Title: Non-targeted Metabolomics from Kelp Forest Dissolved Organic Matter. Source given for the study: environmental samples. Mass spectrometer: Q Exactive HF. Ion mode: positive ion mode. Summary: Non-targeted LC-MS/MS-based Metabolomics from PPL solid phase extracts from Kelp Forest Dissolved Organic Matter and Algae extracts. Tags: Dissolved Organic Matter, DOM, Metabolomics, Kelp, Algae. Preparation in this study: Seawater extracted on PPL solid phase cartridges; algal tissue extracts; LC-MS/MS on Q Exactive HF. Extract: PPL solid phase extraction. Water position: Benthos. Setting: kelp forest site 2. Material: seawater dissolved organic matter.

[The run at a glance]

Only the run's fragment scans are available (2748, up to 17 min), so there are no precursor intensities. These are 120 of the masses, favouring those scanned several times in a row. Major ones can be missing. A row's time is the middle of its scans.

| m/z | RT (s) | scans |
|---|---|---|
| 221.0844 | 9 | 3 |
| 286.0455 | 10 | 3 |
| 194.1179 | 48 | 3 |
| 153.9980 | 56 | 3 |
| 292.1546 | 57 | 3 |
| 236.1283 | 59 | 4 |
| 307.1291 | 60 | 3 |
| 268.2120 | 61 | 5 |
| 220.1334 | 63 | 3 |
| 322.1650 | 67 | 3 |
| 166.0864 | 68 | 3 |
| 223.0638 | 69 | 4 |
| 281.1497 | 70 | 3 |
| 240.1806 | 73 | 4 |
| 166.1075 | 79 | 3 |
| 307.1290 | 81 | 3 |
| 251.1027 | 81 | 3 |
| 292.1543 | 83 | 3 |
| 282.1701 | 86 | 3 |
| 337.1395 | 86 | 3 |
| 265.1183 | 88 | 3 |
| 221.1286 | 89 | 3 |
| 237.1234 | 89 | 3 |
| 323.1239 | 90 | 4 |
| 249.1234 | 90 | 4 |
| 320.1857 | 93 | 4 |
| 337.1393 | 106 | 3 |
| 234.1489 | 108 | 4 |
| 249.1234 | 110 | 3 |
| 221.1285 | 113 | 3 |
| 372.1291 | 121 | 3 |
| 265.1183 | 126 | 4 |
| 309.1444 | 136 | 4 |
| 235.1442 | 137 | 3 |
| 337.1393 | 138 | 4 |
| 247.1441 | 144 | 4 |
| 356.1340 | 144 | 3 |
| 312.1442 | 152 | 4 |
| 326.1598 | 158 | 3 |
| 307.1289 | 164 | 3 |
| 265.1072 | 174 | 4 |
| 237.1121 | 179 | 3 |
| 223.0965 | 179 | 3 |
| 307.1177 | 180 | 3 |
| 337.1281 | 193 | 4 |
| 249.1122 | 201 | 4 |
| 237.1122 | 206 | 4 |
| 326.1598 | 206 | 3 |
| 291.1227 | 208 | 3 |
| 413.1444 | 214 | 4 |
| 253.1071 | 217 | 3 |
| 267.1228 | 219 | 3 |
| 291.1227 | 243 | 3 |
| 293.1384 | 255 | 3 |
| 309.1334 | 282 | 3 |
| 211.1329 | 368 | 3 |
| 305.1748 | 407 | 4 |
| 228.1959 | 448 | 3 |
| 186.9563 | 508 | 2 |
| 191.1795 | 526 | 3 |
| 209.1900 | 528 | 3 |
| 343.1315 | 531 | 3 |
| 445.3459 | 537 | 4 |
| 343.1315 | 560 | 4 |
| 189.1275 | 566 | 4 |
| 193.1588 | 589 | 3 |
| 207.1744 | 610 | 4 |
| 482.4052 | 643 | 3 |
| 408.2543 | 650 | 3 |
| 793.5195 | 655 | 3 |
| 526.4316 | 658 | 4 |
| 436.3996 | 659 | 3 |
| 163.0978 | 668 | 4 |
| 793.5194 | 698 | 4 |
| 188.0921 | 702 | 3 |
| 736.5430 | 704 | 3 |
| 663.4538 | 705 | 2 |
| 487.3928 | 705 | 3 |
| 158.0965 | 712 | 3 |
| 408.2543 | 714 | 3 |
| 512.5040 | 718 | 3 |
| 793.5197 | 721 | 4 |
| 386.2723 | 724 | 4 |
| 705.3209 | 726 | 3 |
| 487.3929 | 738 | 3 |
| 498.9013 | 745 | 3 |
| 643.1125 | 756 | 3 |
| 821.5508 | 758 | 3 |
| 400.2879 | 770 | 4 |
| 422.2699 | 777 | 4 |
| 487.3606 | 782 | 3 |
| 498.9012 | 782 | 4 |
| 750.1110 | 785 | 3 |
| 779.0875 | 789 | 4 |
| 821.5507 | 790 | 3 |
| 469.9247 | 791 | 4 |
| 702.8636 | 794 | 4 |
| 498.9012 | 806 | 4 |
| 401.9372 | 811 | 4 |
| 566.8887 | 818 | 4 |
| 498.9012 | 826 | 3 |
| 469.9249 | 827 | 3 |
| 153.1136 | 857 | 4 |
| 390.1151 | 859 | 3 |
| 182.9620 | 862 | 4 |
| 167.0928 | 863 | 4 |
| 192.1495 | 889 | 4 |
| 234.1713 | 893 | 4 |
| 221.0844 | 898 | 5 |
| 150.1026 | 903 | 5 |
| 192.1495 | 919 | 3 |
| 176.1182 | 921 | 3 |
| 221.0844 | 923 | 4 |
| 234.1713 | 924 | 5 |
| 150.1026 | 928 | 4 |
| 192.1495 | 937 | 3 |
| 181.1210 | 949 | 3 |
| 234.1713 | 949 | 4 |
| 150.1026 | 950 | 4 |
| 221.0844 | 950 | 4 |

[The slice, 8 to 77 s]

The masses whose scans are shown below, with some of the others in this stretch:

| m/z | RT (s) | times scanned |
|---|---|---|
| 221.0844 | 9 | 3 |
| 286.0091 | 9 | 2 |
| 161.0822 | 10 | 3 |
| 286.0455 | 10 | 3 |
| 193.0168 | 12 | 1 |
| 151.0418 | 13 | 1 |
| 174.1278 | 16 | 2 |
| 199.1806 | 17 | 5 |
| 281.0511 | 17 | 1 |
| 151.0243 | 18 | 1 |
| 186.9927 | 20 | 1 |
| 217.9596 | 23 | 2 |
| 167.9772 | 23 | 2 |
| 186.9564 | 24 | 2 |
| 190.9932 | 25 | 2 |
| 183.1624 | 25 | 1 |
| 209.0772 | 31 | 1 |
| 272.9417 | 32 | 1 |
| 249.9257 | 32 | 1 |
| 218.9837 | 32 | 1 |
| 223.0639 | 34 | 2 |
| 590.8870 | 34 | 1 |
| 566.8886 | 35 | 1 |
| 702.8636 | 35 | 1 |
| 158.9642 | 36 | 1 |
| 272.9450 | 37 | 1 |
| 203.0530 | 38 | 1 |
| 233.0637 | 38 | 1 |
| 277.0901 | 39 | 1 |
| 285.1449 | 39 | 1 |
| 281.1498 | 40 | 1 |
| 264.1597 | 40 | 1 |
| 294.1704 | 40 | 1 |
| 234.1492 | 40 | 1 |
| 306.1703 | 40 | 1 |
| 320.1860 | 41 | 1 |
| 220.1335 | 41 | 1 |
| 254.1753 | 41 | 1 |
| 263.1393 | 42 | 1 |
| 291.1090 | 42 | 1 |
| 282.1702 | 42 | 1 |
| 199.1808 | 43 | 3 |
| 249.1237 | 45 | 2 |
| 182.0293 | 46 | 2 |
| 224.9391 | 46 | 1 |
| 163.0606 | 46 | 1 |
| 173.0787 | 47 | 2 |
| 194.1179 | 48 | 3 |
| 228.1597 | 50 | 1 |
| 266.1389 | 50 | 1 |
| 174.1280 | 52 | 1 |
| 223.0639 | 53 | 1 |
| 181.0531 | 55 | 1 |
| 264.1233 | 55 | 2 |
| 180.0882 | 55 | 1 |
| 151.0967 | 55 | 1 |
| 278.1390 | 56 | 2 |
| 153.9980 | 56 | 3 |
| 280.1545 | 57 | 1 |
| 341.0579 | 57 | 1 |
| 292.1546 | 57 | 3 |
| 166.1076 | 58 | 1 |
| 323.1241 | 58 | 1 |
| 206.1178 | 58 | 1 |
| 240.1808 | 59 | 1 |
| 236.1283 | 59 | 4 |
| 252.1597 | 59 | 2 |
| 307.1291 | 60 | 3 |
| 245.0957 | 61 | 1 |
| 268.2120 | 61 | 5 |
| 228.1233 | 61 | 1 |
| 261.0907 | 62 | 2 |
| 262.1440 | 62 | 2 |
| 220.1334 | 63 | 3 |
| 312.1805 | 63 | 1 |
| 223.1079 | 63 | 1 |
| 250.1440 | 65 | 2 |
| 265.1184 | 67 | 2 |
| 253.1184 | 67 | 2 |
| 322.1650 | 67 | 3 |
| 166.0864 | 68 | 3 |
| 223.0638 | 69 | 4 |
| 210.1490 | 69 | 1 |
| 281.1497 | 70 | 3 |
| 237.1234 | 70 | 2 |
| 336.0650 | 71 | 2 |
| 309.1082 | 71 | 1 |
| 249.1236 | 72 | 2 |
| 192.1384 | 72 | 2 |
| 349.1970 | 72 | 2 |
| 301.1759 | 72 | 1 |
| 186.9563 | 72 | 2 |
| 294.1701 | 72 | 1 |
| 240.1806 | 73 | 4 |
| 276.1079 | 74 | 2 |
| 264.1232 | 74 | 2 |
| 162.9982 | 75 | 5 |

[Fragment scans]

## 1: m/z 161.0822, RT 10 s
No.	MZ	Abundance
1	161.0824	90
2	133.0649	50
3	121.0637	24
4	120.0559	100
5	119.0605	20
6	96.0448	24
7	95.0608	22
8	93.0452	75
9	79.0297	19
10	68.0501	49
Composition C8H9N4+; not identified further. (p = 1.00).
Peak assignments: 68.0501: C4H6N+ | 79.0297: C4H3N2+ | 93.0452: C5H5N2+ | 95.0608: C5H7N2+ | 119.0605: C7H7N2+ | 120.0559: C6H6N3+ | 121.0637: C6H7N3+• | 161.0824: C8H9N4+ precursor

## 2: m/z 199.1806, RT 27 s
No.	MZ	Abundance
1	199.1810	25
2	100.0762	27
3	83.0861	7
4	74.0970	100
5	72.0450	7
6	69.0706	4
Ion C11H23N2O+, likely [M+H]+ of C11H22N2O; structure open. (p = 0.95).
Peak assignments: 69.0706: C5H9+ | 72.0450: C3H6NO+ | 74.0970: C4H12N+ | 83.0861: C6H11+ | 100.0762: C5H10NO+ | 199.1810: C11H23N2O+ precursor
Structure candidates for C11H22N2O [M+H]+, most likely first: 0.20 3-cyclohexyl-1,1-diethylurea, CCN(CC)C(=O)NC1CCCCC1 | 0.80 not listed

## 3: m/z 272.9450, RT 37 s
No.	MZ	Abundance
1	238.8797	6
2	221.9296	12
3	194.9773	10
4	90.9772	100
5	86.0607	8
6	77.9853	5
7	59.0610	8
Reads as inorganic or metal-containing ion. (p = 0.65)

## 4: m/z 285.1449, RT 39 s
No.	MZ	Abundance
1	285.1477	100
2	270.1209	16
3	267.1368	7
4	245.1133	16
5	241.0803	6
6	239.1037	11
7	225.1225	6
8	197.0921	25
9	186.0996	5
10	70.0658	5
Neutral losses: C2H6O to 239.1037. Low-mass fragments fit 70.0658 C4H8N+. Possible markers: 70.0658 (proline immonium). No confident formula. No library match.

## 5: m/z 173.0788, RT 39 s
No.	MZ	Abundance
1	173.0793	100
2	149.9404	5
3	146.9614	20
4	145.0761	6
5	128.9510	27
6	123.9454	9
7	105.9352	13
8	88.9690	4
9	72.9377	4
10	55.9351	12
No confident formula. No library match.

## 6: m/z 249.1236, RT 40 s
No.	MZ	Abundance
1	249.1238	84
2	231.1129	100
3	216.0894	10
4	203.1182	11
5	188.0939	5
Ion C13H17N2O3+, likely [M+H]+ of C13H16N2O3; structure open. (p = 0.91).
Peak assignments: 203.1182: C12H15N2O+ | 216.0894: C12H12N2O2+• | 231.1129: C13H15N2O2+ | 249.1238: C13H17N2O3+ precursor
Structure candidates for C13H16N2O3 [M+H]+, most likely first: 0.05 Cc1c(N)c(O)c2c(C)c3n(c2c1O)CCC3O | 0.05 Cc1c(CO)c2c(n1C)C(=O)C=C(N(C)C)C2=O | 0.03 CC1=C(N2CC2)C(=O)C(CCO)=C(N2CC2)C1=O | 0.87 not listed

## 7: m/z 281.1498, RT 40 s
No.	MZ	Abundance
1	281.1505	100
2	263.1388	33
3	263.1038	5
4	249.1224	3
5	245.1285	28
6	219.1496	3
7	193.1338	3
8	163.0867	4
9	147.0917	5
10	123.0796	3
Composition C14H21N2O4+; not identified further. (p = 0.99).
Peak assignments: 147.0917: C9H11N2+ | 163.0867: C9H11N2O+ | 193.1338: C11H17N2O+ | 219.1496: C13H19N2O+ | 245.1285: C14H17N2O2+ | 263.1388: C14H19N2O3+ | 281.1505: C14H21N2O4+ precursor

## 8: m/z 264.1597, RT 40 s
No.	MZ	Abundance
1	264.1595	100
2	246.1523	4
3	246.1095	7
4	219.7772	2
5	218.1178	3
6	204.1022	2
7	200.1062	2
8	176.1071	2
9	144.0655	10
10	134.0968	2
Composition C15H22NO3+; not identified further. (p = 0.96).
Peak assignments: 134.0968: C9H12N+ | 144.0655: C6H10NO3+ | 176.1071: C11H14NO+ | 204.1022: C12H14NO2+ | 218.1178: C13H16NO2+ | 264.1595: C15H22NO3+ precursor

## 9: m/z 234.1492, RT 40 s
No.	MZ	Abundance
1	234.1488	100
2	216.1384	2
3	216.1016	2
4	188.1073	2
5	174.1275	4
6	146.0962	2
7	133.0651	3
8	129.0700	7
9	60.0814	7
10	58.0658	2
Composition C14H20NO2+; not identified further. (p = 0.95).
Peak assignments: 58.0658: C3H8N+ | 60.0814: C3H10N+ | 129.0700: C10H9+ | 133.0651: C9H9O+ | 146.0962: C10H12N+ | 174.1275: C12H16N+ | 188.1073: C12H14NO+ | 216.1384: C14H18NO+ | 234.1488: C14H20NO2+ precursor

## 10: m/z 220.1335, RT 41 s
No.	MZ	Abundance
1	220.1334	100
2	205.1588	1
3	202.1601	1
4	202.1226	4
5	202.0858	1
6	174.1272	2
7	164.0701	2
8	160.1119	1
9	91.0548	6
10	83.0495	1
Ion C13H18NO2+, likely [M+H]+ of C13H17NO2; structure open. (p = 0.95).
Peak assignments: 83.0495: C5H7O+ | 91.0548: C7H7+ | 160.1119: C11H14N+ | 164.0701: C9H10NO2+ | 202.1226: C13H16NO+ | 220.1334: C13H18NO2+ precursor
Structure candidates for C13H17NO2 [M+H]+, most likely first: 0.07 1-benzylpiperidine-4-carboxylic acid, O=C(O)C1CCN(Cc2ccccc2)CC1 | 0.03 CC1(O)CCN(Cc2ccccc2)CC1=O (in silico) | 0.90 not listed

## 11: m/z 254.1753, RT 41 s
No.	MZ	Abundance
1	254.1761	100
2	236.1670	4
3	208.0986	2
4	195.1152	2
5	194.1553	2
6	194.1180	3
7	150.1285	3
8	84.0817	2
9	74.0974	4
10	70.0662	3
Composition C14H24NO3+; not identified further. (p = 0.97).
Peak assignments: 70.0662: C4H8N+ | 74.0974: C4H12N+ | 84.0817: C5H10N+ | 150.1285: C10H16N+ | 194.1180: C11H16NO2+ | 194.1553: C12H20NO+ | 254.1761: C14H24NO3+ precursor

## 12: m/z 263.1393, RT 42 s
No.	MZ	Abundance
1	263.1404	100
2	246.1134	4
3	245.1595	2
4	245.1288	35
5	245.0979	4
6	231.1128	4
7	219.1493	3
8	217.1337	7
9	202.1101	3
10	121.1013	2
Composition C14H19N2O3+; not identified further. (p = 1.00).
Peak assignments: 121.1013: C9H13+ | 217.1337: C13H17N2O+ | 219.1493: C13H19N2O+ | 231.1128: C13H15N2O2+ | 245.1288: C14H17N2O2+ | 246.1134: C14H16NO3+ | 263.1404: C14H19N2O3+ precursor

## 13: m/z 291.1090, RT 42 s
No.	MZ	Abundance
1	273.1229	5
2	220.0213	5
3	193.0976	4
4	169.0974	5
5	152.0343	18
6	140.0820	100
Ion formula probably C13H15N4O4+. (p = 0.62).
Peak assignments: 140.0820: C6H10N3O+ | 152.0343: C7H6NO3+ | 193.0976: C10H13N2O2+

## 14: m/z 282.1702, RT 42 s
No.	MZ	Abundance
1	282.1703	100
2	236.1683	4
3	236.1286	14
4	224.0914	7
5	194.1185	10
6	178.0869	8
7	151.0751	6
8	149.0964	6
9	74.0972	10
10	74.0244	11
Ion C15H24NO4+, likely [M+H]+ of C15H23NO4; structure open. (p = 0.71).
Peak assignments: 74.0244: C2H4NO2+ | 74.0972: C4H12N+ | 149.0964: C10H13O+ | 151.0751: C9H11O2+ | 178.0869: C10H12NO2+ | 194.1185: C11H16NO2+ | 224.0914: C11H14NO4+ | 236.1286: C13H18NO3+ | 282.1703: C15H24NO4+ precursor

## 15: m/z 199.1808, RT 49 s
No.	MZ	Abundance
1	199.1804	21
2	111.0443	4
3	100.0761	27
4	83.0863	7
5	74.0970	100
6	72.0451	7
Ion C11H23N2O+, likely [M+H]+ of C11H22N2O; structure open. (p = 0.93).
Peak assignments: 72.0451: C3H6NO+ | 74.0970: C4H12N+ | 83.0863: C6H11+ | 100.0761: C5H10NO+ | 199.1804: C11H23N2O+ precursor
Structure candidates for C11H22N2O [M+H]+, most likely first: 0.20 3-cyclohexyl-1,1-diethylurea, CCN(CC)C(=O)NC1CCCCC1 | 0.80 not listed

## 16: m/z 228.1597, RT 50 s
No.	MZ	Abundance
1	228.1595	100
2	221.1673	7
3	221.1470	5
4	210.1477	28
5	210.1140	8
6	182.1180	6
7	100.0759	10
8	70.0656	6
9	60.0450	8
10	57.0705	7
Composition C12H22NO3+; not identified further. A better scan would help confirm this.

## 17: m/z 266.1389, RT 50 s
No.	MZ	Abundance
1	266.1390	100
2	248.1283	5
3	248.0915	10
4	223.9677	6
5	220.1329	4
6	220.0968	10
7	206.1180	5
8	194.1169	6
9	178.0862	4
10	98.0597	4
Ion formula probably C14H20NO4+.

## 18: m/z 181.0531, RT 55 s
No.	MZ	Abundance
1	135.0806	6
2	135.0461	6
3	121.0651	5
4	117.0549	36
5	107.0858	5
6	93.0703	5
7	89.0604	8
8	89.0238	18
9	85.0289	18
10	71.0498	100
Ion formula probably C6H13O4S+. This spectrum alone may not be enough to confirm it. (p = 0.82).
Peak assignments: 71.0498: C4H7O+ | 85.0289: C4H5O2+ | 89.0238: C3H5O3+ | 89.0604: C4H9O2+ | 117.0549: C5H9O3+

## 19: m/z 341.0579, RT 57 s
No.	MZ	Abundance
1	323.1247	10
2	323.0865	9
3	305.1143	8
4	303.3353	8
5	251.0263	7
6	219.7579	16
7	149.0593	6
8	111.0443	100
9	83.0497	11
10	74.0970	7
Low-mass fragments fit 111.0443 C6H7O2+, 83.0497 C5H7O+, 74.0970 C4H12N+. No confident formula. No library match.

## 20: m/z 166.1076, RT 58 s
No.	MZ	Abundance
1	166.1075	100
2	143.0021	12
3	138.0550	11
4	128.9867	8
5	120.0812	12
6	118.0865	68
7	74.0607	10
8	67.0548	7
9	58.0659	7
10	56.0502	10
Composition C6H16NO4+; not identified further. (p = 1.00).
Peak assignments: 56.0502: C3H6N+ | 58.0659: C3H8N+ | 67.0548: C5H7+ | 74.0607: C3H8NO+ | 118.0865: C5H12NO2+ | 166.1075: C6H16NO4+ precursor
Structure candidates for C6H15NO4 [M+H]+, most likely first: 0.45 2-hydroxy-N,N-bis(2-hydroxyethyl)ethanamine oxide, [O-][N+](CCO)(CCO)CCO | 0.55 not listed

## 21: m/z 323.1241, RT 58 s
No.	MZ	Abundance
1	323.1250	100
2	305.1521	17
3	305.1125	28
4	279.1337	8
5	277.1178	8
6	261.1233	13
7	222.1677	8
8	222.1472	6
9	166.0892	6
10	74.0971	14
Composition C15H19N2O6+; not identified further. A better scan would help confirm this.

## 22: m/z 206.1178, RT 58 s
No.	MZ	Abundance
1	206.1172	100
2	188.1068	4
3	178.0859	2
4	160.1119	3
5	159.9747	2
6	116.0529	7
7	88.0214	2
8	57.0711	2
Ion formula probably C12H16NO2+.

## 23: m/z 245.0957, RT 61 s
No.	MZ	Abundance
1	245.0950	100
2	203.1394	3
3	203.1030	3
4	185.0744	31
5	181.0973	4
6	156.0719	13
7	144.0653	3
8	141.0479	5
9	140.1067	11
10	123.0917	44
Ion formula probably C10H17N2O3S+. (p = 0.61).
Peak assignments: 123.0917: C7H11N2+ | 140.1067: C8H14NO+ | 141.0479: C6H9N2S+ | 144.0653: C6H10NO3+ | 181.0973: C9H13N2O2+ | 185.0744: C8H13N2OS+ | 245.0950: C10H17N2O3S+ precursor

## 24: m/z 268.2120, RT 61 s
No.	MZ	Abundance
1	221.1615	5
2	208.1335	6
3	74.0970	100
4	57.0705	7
Ion formula probably C12H30NO5+. (p = 0.58).
Peak assignments: 57.0705: C4H9+

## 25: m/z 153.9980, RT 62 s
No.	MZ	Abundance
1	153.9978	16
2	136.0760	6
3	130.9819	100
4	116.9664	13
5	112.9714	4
Reads as inorganic or metal-containing ion. (p = 0.80)

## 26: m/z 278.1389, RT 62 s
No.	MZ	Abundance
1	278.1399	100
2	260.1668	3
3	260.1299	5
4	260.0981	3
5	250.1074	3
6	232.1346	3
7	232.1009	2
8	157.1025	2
Ion formula probably C15H20NO4+. This spectrum alone may not be enough to confirm it.

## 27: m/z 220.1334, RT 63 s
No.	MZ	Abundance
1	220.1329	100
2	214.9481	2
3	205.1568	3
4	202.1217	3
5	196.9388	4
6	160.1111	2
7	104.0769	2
Composition C13H18NO2+; not identified further. A better scan would help confirm this.

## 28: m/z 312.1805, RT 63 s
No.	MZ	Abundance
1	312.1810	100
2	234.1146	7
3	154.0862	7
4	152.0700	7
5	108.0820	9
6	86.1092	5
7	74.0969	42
Ion formula probably C16H26NO5+. A better scan would help confirm this. (p = 0.80).
Peak assignments: 74.0969: C4H12N+ | 108.0820: C7H10N+ | 154.0862: C8H12NO2+ | 312.1810: C16H26NO5+ precursor

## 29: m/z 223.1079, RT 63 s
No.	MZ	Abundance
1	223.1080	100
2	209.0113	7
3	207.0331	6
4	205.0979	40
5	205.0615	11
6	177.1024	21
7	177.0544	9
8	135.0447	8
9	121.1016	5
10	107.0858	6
Ion C11H15N2O3+, likely [M+H]+ of C11H14N2O3; structure open. (p = 0.87).
Peak assignments: 107.0858: C8H11+ | 121.1016: C9H13+ | 135.0447: C8H7O2+ | 177.0544: C10H9O3+ | 177.1024: C10H13N2O+ | 205.0979: C11H13N2O2+ | 223.1080: C11H15N2O3+ precursor

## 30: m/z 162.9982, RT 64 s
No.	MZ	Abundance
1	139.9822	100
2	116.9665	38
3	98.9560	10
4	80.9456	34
Reads as inorganic or metal-containing ion. (p = 0.80)

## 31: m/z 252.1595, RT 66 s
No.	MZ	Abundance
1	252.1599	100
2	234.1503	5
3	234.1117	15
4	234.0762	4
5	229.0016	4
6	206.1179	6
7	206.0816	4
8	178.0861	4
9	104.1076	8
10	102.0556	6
Ion formula probably C14H22NO3+.

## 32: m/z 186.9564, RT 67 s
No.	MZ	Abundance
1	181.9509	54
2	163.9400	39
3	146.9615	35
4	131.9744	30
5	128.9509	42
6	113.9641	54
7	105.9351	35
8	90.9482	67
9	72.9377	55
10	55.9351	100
Reads as inorganic or metal-containing ion. (p = 0.80)

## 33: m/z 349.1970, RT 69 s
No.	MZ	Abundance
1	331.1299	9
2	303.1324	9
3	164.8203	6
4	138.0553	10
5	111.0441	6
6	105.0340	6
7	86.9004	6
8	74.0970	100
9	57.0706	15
Ion formula probably C15H29N2O7+. Another ion of the same compound would help confirm this. (p = 0.75).
Peak assignments: 57.0706: C4H9+ | 74.0970: C4H12N+ | 105.0340: C7H5O+ | 111.0441: C6H7O2+ | 138.0553: C7H8NO2+

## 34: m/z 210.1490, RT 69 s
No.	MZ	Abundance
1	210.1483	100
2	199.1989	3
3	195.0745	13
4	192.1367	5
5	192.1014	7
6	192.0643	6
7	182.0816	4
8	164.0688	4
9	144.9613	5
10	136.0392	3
Composition C12H20NO2+; not identified further. A better scan would help confirm this.

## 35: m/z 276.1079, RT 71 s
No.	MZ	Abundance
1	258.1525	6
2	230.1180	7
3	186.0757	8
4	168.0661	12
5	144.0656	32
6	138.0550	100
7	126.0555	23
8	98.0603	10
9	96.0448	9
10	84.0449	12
Likely N-Acetylmuramic Acid, CC(=O)NC1C(O)OC(CO)C(O)C1OC(C)C(=O)O (C11H19NO8, [M+H-H2O]+). (p = 0.76). Class: Organooxygen compounds.
Peak assignments: 84.0449: C4H6NO+ | 96.0448: C5H6NO+ | 98.0603: C5H8NO+ | 126.0555: C6H8NO2+ | 138.0550: C7H8NO2+ | 144.0656: C6H10NO3+ | 168.0661: C8H10NO3+ | 186.0757: C8H12NO4+
Structure candidates, most likely first: 0.76 N-Acetylmuramic Acid, CC(=O)NC1C(O)OC(CO)C(O)C1OC(C)C(=O)O as [M+H-H2O]+ | 0.13 CC(O)=NC1C2OCC(O2)C(O)C1OC(C)C(=O)O as [M+H]+ | 0.11 not listed

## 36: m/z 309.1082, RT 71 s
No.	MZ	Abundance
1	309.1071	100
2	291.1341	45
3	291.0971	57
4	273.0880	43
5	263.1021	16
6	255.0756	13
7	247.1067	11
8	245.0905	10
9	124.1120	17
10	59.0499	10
Ion C14H17N2O6+, likely [M+H]+ of C14H16N2O6; structure open.

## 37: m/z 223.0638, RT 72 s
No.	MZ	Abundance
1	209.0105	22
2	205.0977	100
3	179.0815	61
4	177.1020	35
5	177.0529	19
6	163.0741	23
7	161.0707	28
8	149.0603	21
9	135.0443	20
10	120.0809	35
Low-mass fragments fit 120.0809 C8H10N+. Possible markers: 120.0809 (phenylalanine immonium). No confident formula. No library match.

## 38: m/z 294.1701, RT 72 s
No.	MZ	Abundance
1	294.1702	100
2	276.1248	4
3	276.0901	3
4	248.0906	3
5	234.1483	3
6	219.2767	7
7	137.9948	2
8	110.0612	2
Ion formula probably C16H24NO4+. A better scan would help confirm this.

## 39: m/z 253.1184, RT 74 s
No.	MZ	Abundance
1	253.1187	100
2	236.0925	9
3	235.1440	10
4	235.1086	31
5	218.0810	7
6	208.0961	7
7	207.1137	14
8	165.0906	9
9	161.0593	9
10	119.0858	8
Composition C12H17N2O4+; not identified further. (p = 0.96).
Peak assignments: 119.0858: C9H11+ | 161.0593: C10H9O2+ | 165.0906: C10H13O2+ | 207.1137: C11H15N2O2+ | 218.0810: C12H12NO3+ | 235.1086: C12H15N2O3+ | 236.0925: C12H14NO4+ | 253.1187: C12H17N2O4+ precursor
Structure candidates for C12H16N2O4 [M+H]+, most likely first: 0.26 3-[4-(2,5-dioxopyrrolidin-3-yl)butyl]pyrrolidine-2,5-dione, O=C1CC(CCCCC2CC(=O)NC2=O)C(=O)N1 | 0.16 CN1C(=O)NC(=O)C(C)(C2=CC(O)CCC2)C1=O | 0.08 4-[2-(2,6-dioxopiperidin-4-yl)ethyl]piperidine-2,6-dione, O=C1CC(CCC2CC(=O)NC(=O)C2)CC(=O)N1 | 0.05 3-[2-(2,6-dioxopiperidin-3-yl)ethyl]piperidine-2,6-dione, O=C1CCC(CCC2CCC(=O)NC2=O)C(=O)N1 | 0.04 CCC1(C2=CC(O)CCC2)C(=O)NC(=O)NC1=O | 0.41 not listed

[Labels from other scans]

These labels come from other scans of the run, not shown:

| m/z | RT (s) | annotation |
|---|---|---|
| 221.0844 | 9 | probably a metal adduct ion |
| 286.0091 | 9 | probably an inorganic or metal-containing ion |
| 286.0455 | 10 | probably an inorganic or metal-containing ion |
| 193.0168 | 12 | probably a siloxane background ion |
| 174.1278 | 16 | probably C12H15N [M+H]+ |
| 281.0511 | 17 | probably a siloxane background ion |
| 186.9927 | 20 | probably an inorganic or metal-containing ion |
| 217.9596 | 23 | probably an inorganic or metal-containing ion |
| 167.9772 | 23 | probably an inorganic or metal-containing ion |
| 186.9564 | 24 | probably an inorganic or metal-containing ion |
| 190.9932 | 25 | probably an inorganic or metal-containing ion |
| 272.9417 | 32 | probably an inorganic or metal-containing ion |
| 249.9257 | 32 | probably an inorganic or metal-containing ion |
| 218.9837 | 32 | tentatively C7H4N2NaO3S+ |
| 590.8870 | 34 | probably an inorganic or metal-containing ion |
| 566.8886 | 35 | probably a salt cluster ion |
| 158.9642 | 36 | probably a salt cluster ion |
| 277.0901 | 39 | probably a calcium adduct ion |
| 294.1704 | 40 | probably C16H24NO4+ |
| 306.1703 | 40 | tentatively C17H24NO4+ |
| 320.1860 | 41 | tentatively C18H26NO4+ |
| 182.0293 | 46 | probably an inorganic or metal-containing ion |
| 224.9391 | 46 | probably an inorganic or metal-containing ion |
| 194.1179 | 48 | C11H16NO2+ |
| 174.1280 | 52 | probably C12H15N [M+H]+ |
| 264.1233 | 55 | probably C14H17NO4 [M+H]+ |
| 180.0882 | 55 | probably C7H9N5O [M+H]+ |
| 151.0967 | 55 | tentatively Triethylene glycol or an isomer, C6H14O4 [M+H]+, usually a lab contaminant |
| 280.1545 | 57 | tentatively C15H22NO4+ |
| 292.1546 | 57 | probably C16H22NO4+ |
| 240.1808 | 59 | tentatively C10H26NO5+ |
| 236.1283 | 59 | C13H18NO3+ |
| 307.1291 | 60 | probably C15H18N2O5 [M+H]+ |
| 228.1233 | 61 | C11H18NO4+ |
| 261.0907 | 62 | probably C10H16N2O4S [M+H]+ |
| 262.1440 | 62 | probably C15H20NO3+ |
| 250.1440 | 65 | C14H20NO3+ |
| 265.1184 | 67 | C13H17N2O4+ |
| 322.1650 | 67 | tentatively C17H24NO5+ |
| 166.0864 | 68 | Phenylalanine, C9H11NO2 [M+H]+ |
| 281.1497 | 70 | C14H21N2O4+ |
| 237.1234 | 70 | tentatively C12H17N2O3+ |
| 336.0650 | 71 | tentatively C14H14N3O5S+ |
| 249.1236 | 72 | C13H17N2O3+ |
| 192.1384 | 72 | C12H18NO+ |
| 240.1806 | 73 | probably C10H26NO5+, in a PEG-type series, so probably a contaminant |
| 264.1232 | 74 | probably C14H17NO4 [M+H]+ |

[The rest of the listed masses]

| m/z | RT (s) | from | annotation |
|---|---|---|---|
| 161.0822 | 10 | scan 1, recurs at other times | C8H9N4+ (perhaps background, or a peak's tail) |
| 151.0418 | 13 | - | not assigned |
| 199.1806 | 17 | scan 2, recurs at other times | probably C11H22N2O [M+H]+ (perhaps background, or a peak's tail) |
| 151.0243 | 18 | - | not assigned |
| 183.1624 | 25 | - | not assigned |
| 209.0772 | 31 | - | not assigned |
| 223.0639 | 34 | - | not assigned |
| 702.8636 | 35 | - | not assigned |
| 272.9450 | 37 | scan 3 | probably an inorganic or metal-containing ion |
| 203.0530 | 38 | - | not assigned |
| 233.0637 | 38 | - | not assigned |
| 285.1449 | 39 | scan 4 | not assigned |
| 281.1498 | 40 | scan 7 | C14H21N2O4+ |
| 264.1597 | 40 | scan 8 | C15H22NO3+ |
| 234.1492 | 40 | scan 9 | C14H20NO2+ |
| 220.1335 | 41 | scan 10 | probably C13H17NO2 [M+H]+ |
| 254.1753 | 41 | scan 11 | C14H24NO3+ |
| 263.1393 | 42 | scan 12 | C14H19N2O3+ |
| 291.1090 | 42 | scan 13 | tentatively C13H15N4O4+ |
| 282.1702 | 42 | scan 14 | probably C15H23NO4 [M+H]+ |
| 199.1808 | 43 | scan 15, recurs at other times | probably C11H22N2O [M+H]+ (perhaps background, or a peak's tail) |
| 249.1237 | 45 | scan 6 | probably C13H16N2O3 [M+H]+ |
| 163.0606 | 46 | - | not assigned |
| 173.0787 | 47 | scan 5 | not assigned |
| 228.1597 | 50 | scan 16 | probably C12H22NO3+ |
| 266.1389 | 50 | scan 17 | tentatively C14H20NO4+ |
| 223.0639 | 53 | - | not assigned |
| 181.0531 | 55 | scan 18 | tentatively C6H13O4S+ |
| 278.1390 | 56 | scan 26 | tentatively C15H20NO4+ |
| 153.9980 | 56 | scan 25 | probably an inorganic or metal-containing ion |
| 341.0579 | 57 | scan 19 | not assigned |
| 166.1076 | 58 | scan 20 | C6H16NO4+ |
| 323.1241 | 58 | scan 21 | probably C15H19N2O6+ |
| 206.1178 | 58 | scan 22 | tentatively C12H16NO2+ |
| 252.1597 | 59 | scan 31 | tentatively C14H22NO3+ |
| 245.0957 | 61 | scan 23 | tentatively C10H17N2O3S+ |
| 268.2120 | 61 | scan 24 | tentatively C12H30NO5+ |
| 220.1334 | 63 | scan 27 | probably C13H18NO2+ |
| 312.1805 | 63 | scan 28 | tentatively C16H26NO5+ |
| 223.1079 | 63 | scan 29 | probably C11H14N2O3 [M+H]+ |
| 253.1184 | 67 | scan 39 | C12H17N2O4+ |
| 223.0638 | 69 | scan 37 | not assigned |
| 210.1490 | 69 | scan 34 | probably C12H20NO2+ |
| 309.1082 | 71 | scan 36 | probably C14H16N2O6 [M+H]+ |
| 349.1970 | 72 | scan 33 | tentatively C15H29N2O7+ |
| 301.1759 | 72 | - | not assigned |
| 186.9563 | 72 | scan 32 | probably an inorganic or metal-containing ion |
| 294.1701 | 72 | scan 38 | tentatively C16H24NO4+ |
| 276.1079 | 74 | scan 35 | likely N-Acetylmuramic Acid, C11H19NO8 [M+H-H2O]+ |
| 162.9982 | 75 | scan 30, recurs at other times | probably an inorganic or metal-containing ion (perhaps background, or a peak's tail) |